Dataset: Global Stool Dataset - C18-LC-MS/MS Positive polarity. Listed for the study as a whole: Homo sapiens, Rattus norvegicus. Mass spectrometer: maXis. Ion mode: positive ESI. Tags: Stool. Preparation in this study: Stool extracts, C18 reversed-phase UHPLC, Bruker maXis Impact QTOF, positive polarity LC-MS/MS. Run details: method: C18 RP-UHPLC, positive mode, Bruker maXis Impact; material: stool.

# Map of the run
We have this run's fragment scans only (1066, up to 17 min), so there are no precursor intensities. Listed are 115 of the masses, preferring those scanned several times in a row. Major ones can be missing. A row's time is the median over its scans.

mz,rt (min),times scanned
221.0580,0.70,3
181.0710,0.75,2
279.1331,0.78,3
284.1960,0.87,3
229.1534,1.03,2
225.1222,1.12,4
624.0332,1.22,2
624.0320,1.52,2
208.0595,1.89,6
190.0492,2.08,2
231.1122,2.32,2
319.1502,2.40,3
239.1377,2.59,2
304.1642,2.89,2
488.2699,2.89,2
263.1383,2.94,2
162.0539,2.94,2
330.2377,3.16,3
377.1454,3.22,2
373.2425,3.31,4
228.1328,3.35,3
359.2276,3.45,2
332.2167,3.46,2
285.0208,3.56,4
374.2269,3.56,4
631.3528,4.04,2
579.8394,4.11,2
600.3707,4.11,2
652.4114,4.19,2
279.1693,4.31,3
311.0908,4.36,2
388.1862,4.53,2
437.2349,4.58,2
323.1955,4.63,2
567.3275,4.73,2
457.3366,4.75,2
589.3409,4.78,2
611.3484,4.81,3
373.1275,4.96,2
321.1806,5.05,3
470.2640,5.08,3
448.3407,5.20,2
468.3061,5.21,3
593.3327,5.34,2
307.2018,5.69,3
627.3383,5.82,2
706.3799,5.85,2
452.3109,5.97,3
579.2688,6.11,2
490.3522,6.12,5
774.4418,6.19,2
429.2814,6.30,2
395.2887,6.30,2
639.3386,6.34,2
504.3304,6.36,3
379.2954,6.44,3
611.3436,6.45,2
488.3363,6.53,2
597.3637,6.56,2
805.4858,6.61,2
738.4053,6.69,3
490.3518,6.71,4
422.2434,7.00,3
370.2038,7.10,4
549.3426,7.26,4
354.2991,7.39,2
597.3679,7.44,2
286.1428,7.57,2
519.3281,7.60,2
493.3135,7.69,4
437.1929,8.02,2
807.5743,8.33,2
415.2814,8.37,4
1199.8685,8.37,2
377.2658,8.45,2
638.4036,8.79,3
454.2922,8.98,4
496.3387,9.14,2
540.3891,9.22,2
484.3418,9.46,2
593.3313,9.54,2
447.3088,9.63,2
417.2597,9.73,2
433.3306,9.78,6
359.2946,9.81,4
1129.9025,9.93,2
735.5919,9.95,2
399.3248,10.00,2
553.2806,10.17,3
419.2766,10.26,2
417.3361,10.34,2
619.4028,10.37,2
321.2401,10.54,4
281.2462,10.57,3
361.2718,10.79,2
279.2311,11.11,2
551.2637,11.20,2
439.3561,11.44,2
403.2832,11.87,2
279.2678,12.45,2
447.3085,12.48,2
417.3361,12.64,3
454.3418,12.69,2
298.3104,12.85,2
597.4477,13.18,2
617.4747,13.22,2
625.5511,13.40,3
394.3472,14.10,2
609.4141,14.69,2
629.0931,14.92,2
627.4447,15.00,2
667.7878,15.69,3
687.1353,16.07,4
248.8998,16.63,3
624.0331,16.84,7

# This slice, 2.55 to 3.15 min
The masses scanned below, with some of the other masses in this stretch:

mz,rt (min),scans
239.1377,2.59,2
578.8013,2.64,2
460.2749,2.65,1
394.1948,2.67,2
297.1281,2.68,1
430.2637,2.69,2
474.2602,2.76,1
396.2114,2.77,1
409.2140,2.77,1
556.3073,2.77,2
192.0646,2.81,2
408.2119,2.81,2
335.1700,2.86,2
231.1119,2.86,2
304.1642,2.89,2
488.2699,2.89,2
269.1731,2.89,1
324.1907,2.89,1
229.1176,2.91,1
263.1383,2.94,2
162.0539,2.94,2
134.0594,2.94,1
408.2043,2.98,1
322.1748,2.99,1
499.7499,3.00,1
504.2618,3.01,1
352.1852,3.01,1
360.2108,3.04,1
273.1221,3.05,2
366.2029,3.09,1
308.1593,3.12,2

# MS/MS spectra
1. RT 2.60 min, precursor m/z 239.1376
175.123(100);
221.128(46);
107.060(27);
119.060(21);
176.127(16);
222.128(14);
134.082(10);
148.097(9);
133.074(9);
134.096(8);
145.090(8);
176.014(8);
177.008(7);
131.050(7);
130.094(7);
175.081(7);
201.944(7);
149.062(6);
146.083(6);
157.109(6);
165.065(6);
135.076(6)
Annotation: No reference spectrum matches. No confident formula. By mass alone: 119.060 C7H7N2+, 107.060 C6H7N2+.

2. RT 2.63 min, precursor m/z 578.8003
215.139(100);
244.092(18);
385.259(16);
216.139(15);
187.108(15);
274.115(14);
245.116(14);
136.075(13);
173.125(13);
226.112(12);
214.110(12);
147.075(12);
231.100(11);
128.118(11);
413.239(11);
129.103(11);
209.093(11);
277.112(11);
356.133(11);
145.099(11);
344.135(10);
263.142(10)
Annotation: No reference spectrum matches. No confident formula. By mass alone: 147.075 C5H11N2O3+, 136.075 C8H10NO+, 128.118 C6H14N3+.

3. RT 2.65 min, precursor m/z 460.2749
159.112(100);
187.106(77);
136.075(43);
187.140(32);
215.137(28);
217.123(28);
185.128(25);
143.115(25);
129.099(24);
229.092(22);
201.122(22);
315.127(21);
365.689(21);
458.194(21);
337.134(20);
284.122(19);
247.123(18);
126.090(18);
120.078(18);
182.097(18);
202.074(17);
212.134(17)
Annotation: Best ion formula, uncertain: C20H38N5O7+. This scan alone may not settle the call. (p = 0.70).
Peaks: 136.075 = C8H10NO+; 159.112 = C7H15N2O2+; 182.097 = C13H12N+; 185.128 = C9H17N2O2+; 187.106 = C8H15N2O3+; 201.122 = C9H17N2O3+; 212.134 = C5H18N5O4+; 229.092 = C8H13N4O4+

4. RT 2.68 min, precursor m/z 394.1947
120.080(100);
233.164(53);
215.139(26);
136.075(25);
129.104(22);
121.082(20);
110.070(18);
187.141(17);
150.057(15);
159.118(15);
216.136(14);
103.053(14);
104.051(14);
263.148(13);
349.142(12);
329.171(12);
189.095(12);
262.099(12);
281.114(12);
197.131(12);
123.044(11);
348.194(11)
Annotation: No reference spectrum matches. No confident formula. By mass alone: 136.075 C8H10NO+, 123.044 C7H7O2+, 120.080 C8H10N+, 110.070 C5H8N3+.

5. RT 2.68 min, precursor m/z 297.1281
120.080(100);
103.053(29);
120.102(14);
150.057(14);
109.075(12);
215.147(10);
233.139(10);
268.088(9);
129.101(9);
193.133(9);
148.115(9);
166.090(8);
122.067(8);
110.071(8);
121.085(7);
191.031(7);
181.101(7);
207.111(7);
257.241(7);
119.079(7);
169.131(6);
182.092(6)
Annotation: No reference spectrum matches. No confident formula.

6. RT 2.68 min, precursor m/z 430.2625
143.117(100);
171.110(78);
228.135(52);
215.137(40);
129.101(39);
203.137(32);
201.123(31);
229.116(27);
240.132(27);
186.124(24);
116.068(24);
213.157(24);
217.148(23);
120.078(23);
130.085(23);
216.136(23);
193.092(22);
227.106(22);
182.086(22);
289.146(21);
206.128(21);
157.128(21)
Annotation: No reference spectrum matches. No confident formula. By mass alone: 143.117 C7H15N2O+, 129.101 C6H13N2O+.

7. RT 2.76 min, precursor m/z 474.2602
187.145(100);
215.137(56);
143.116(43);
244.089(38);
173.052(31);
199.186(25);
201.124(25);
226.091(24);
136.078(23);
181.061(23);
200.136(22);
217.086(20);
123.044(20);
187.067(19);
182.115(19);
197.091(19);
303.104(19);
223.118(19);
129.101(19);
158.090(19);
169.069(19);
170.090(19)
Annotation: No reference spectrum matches. No confident formula. By mass alone: 123.044 C7H7O2+.

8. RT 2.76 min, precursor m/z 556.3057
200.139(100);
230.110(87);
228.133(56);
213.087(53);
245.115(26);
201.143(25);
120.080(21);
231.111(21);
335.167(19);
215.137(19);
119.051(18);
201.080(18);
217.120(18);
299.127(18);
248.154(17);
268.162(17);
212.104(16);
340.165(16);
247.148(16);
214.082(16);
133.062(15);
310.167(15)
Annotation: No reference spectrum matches. No confident formula. By mass alone: 120.080 C8H10N+.

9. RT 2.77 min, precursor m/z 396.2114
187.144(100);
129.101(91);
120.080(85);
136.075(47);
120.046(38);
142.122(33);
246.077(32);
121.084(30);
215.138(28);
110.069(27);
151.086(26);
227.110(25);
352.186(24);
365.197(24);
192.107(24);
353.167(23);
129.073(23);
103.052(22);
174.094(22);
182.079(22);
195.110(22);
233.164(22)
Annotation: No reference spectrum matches. No confident formula. By mass alone: 151.086 C8H11N2O+, 142.122 C8H16NO+, 136.075 C8H10NO+, 129.101 C6H13N2O+.

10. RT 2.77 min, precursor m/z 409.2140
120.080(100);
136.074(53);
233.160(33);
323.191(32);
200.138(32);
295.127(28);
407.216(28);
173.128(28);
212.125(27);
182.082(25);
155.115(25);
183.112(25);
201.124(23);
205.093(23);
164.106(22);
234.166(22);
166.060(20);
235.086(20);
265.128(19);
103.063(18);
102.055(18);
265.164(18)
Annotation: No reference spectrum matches. No confident formula. By mass alone: 173.128 C8H17N2O2+, 166.060 C7H8N3O2+, 164.106 C10H14NO+.

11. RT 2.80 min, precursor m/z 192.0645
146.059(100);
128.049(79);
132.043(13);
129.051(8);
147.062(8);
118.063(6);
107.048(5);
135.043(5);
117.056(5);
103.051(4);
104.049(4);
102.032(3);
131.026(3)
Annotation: [M+H]+ of C10H9NO3, probably (2-oxo-2,3-dihydro-1H-indol-3-yl)acetic acid, O=C(O)CC1C(O)=Nc2ccccc21. (p = 0.86). Likely class: Indoles and derivatives.
Peaks: 107.048 = C7H7O+ (loss of C3H3NO2); 128.049 = C9H6N+ (loss of CH2O2 + H2O); 135.043 = C8H7O2+ (loss of C2H3NO); 146.059 = C9H8NO+ (loss of CH2O2)
Possible structures for C10H9NO3 [M+H]+ (probability): (2-oxo-2,3-dihydro-1H-indol-3-yl)acetic acid, O=C(O)CC1C(O)=Nc2ccccc21 (0.86); something else (0.14)

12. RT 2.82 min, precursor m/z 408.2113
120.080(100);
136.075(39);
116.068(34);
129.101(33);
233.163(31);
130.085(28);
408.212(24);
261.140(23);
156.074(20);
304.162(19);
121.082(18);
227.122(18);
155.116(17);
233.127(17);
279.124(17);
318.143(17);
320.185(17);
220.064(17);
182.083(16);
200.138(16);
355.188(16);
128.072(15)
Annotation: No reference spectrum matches. No confident formula. By mass alone: 136.075 C8H10NO+, 120.080 C8H10N+.

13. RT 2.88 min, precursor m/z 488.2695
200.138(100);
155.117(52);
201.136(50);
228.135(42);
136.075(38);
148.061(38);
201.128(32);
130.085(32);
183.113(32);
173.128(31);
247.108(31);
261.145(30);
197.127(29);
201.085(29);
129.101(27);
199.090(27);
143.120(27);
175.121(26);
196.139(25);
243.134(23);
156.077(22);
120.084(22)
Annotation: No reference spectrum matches. No confident formula. By mass alone: 173.128 C8H17N2O2+, 155.117 C8H15N2O+, 148.061 C6H6N5+, 136.075 C8H10NO+, 129.101 C6H13N2O+.

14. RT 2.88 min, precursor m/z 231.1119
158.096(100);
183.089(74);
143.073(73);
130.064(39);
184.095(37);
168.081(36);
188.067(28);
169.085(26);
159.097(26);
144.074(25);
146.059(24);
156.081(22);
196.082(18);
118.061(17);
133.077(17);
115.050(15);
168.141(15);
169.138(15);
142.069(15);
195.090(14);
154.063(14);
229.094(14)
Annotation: Best ion formula, uncertain: C13H15N2O2+. This scan alone may not settle the call. Much of the strong signal is not assigned to this ion.

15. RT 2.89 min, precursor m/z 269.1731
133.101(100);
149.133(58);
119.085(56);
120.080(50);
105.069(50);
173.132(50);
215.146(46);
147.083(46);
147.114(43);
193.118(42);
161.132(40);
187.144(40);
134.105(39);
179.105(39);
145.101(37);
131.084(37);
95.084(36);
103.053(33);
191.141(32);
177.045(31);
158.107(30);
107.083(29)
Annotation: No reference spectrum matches. No confident formula. By mass alone: 161.132 C12H17+, 133.101 C10H13+, 120.080 C8H10N+, 119.085 C9H11+, 105.069 C8H9+.

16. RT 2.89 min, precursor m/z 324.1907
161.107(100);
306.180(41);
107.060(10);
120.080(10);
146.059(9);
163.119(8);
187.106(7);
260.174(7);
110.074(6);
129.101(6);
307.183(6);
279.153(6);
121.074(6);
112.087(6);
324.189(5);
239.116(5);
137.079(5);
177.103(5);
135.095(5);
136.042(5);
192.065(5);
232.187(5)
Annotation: Best ion formula, uncertain: C16H26N3O4+. This spectrum alone may not be enough to confirm it. (p = 0.63).
Peaks: 107.060 = C6H7N2+; 112.087 = C5H10N3+; 120.080 = C8H10N+; 129.101 = C6H13N2O+; 146.059 = C9H8NO+; 161.107 = C10H13N2+; 192.065 = C10H10NO3+; 239.116 = C15H15N2O+; 260.174 = C15H22N3O+ (loss of CH2O2 + H2O); 306.180 = C16H24N3O3+ (loss of H2O); 324.189 = C16H26N3O4+ precursor

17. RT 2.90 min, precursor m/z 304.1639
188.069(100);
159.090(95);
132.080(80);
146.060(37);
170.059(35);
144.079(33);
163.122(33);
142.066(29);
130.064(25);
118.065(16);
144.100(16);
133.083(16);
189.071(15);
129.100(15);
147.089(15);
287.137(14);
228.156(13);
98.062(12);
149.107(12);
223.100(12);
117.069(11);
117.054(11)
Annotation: Likely formula C16H21N3O3 ([M+H]+, ion C16H22N3O3+). This scan alone may not settle the call. (p = 0.78).
Peaks: 117.054 = C5H9O3+; 117.069 = C9H9+; 118.065 = C8H8N+; 130.064 = C9H8N+; 132.080 = C9H10N+; 146.060 = C9H8NO+; 149.107 = C9H13N2+; 159.090 = C10H11N2+; 163.122 = C10H15N2+; 170.059 = C11H8NO+; 188.069 = C11H10NO2+; 287.137 = C16H19N2O3+ (loss of NH3)
Possible structures for C16H21N3O3 [M+H]+ (probability): tryptophylvaline, CC(C)C(NC(=O)C(N)Cc1c[nH]c2ccccc12)C(=O)O (0.24); Val-trp, CC(C)C(N)C(=O)NC(Cc1c[nH]c2ccccc12)C(=O)O (0.20); something else (0.56)

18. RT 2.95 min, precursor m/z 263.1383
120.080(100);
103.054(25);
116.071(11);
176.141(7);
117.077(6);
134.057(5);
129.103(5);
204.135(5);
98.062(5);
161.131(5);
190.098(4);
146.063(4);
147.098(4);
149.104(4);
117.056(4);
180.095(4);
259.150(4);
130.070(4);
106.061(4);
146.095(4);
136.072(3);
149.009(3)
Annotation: Likely formula C14H18N2O3 ([M+H]+, ion C14H19N2O3+). (p = 0.94). Likely class: Carboxylic acids and derivatives.
Peaks: 103.054 = C8H7+; 116.071 = C5H10NO2+; 120.080 = C8H10N+; 161.131 = C12H17+

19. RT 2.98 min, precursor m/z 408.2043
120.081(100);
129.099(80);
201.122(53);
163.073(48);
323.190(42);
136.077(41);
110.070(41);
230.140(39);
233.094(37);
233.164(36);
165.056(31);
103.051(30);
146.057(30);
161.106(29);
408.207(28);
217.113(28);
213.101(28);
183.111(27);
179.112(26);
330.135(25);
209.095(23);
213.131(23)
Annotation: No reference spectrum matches. No confident formula. By mass alone: 161.106 C10H13N2+, 120.081 C8H10N+.

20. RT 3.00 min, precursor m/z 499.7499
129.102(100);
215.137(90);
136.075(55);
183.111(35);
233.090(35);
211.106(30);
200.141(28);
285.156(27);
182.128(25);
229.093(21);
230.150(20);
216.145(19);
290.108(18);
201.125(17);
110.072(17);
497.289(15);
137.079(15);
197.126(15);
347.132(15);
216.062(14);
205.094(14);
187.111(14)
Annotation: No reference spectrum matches. No confident formula. By mass alone: 136.075 C8H10NO+.

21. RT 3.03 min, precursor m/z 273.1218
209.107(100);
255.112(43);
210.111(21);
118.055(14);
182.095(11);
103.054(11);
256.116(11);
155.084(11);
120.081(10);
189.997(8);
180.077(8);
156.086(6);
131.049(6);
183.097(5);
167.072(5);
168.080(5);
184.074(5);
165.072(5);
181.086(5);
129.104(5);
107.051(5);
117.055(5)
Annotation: Likely formula C15H16N2O3 ([M+H]+, ion C15H17N2O3+). (p = 0.96). Likely class: Carboxylic acids and derivatives.
Peaks: 103.054 = C8H7+; 120.081 = C8H10N+; 131.049 = C9H7O+; 168.080 = C12H10N+; 181.086 = C10H13O3+ (loss of C5H4N2); 182.095 = C13H12N+ (loss of C2H5NO3); 209.107 = C14H13N2+ (loss of CH2O2 + H2O); 255.112 = C15H15N2O2+ (loss of H2O)

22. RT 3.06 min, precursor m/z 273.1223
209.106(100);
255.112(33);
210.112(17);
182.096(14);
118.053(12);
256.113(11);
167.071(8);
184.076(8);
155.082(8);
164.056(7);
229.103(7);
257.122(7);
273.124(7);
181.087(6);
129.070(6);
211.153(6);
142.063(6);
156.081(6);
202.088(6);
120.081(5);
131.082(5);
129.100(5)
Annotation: Likely formula C15H16N2O3 ([M+H]+, ion C15H17N2O3+). (p = 0.94). Likely class: Carboxylic acids and derivatives.
Peaks: 118.053 = C7H6N2+•; 120.081 = C8H10N+; 129.070 = C10H9+; 156.081 = C11H10N+; 182.096 = C13H12N+ (loss of C2H5NO3); 209.106 = C14H13N2+ (loss of CH2O2 + H2O); 255.112 = C15H15N2O2+ (loss of H2O); 273.124 = C15H17N2O3+ precursor

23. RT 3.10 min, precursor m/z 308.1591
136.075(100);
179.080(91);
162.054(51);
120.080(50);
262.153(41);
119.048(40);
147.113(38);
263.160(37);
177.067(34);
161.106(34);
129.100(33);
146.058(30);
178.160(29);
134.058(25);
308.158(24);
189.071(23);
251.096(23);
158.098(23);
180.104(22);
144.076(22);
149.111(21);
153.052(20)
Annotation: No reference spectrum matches. No confident formula. Losses from the precursor: CH2O2 to 262.153. By mass alone: 144.076 C5H10N3O2+, 136.075 C8H10NO+, 120.080 C8H10N+.

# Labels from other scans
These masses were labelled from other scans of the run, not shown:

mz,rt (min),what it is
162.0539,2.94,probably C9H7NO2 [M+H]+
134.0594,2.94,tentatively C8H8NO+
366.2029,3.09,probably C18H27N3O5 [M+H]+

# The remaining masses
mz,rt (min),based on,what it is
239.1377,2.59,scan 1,unassigned
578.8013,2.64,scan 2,unassigned
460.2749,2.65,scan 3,tentatively C20H38N5O7+
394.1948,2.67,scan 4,unassigned
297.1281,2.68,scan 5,unassigned
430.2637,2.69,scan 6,unassigned
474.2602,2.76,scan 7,unassigned
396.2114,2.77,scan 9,unassigned
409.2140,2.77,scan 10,unassigned
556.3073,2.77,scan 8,unassigned
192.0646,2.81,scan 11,"likely (2-oxo-2,3-dihydro-1H-indol-3-yl)acetic acid, C10H9NO3 [M+H]+"
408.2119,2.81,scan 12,unassigned
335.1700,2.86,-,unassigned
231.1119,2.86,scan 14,tentatively C13H15N2O2+ (the spectrum may be mixed)
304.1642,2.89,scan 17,probably C16H21N3O3 [M+H]+
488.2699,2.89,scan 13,unassigned
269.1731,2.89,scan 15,unassigned
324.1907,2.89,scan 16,tentatively C16H26N3O4+
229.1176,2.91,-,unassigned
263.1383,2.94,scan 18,probably C14H18N2O3 [M+H]+
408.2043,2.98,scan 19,unassigned
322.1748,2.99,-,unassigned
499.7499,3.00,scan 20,unassigned
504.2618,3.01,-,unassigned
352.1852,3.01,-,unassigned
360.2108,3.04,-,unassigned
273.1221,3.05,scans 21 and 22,probably C15H16N2O3 [M+H]+
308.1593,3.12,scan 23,unassigned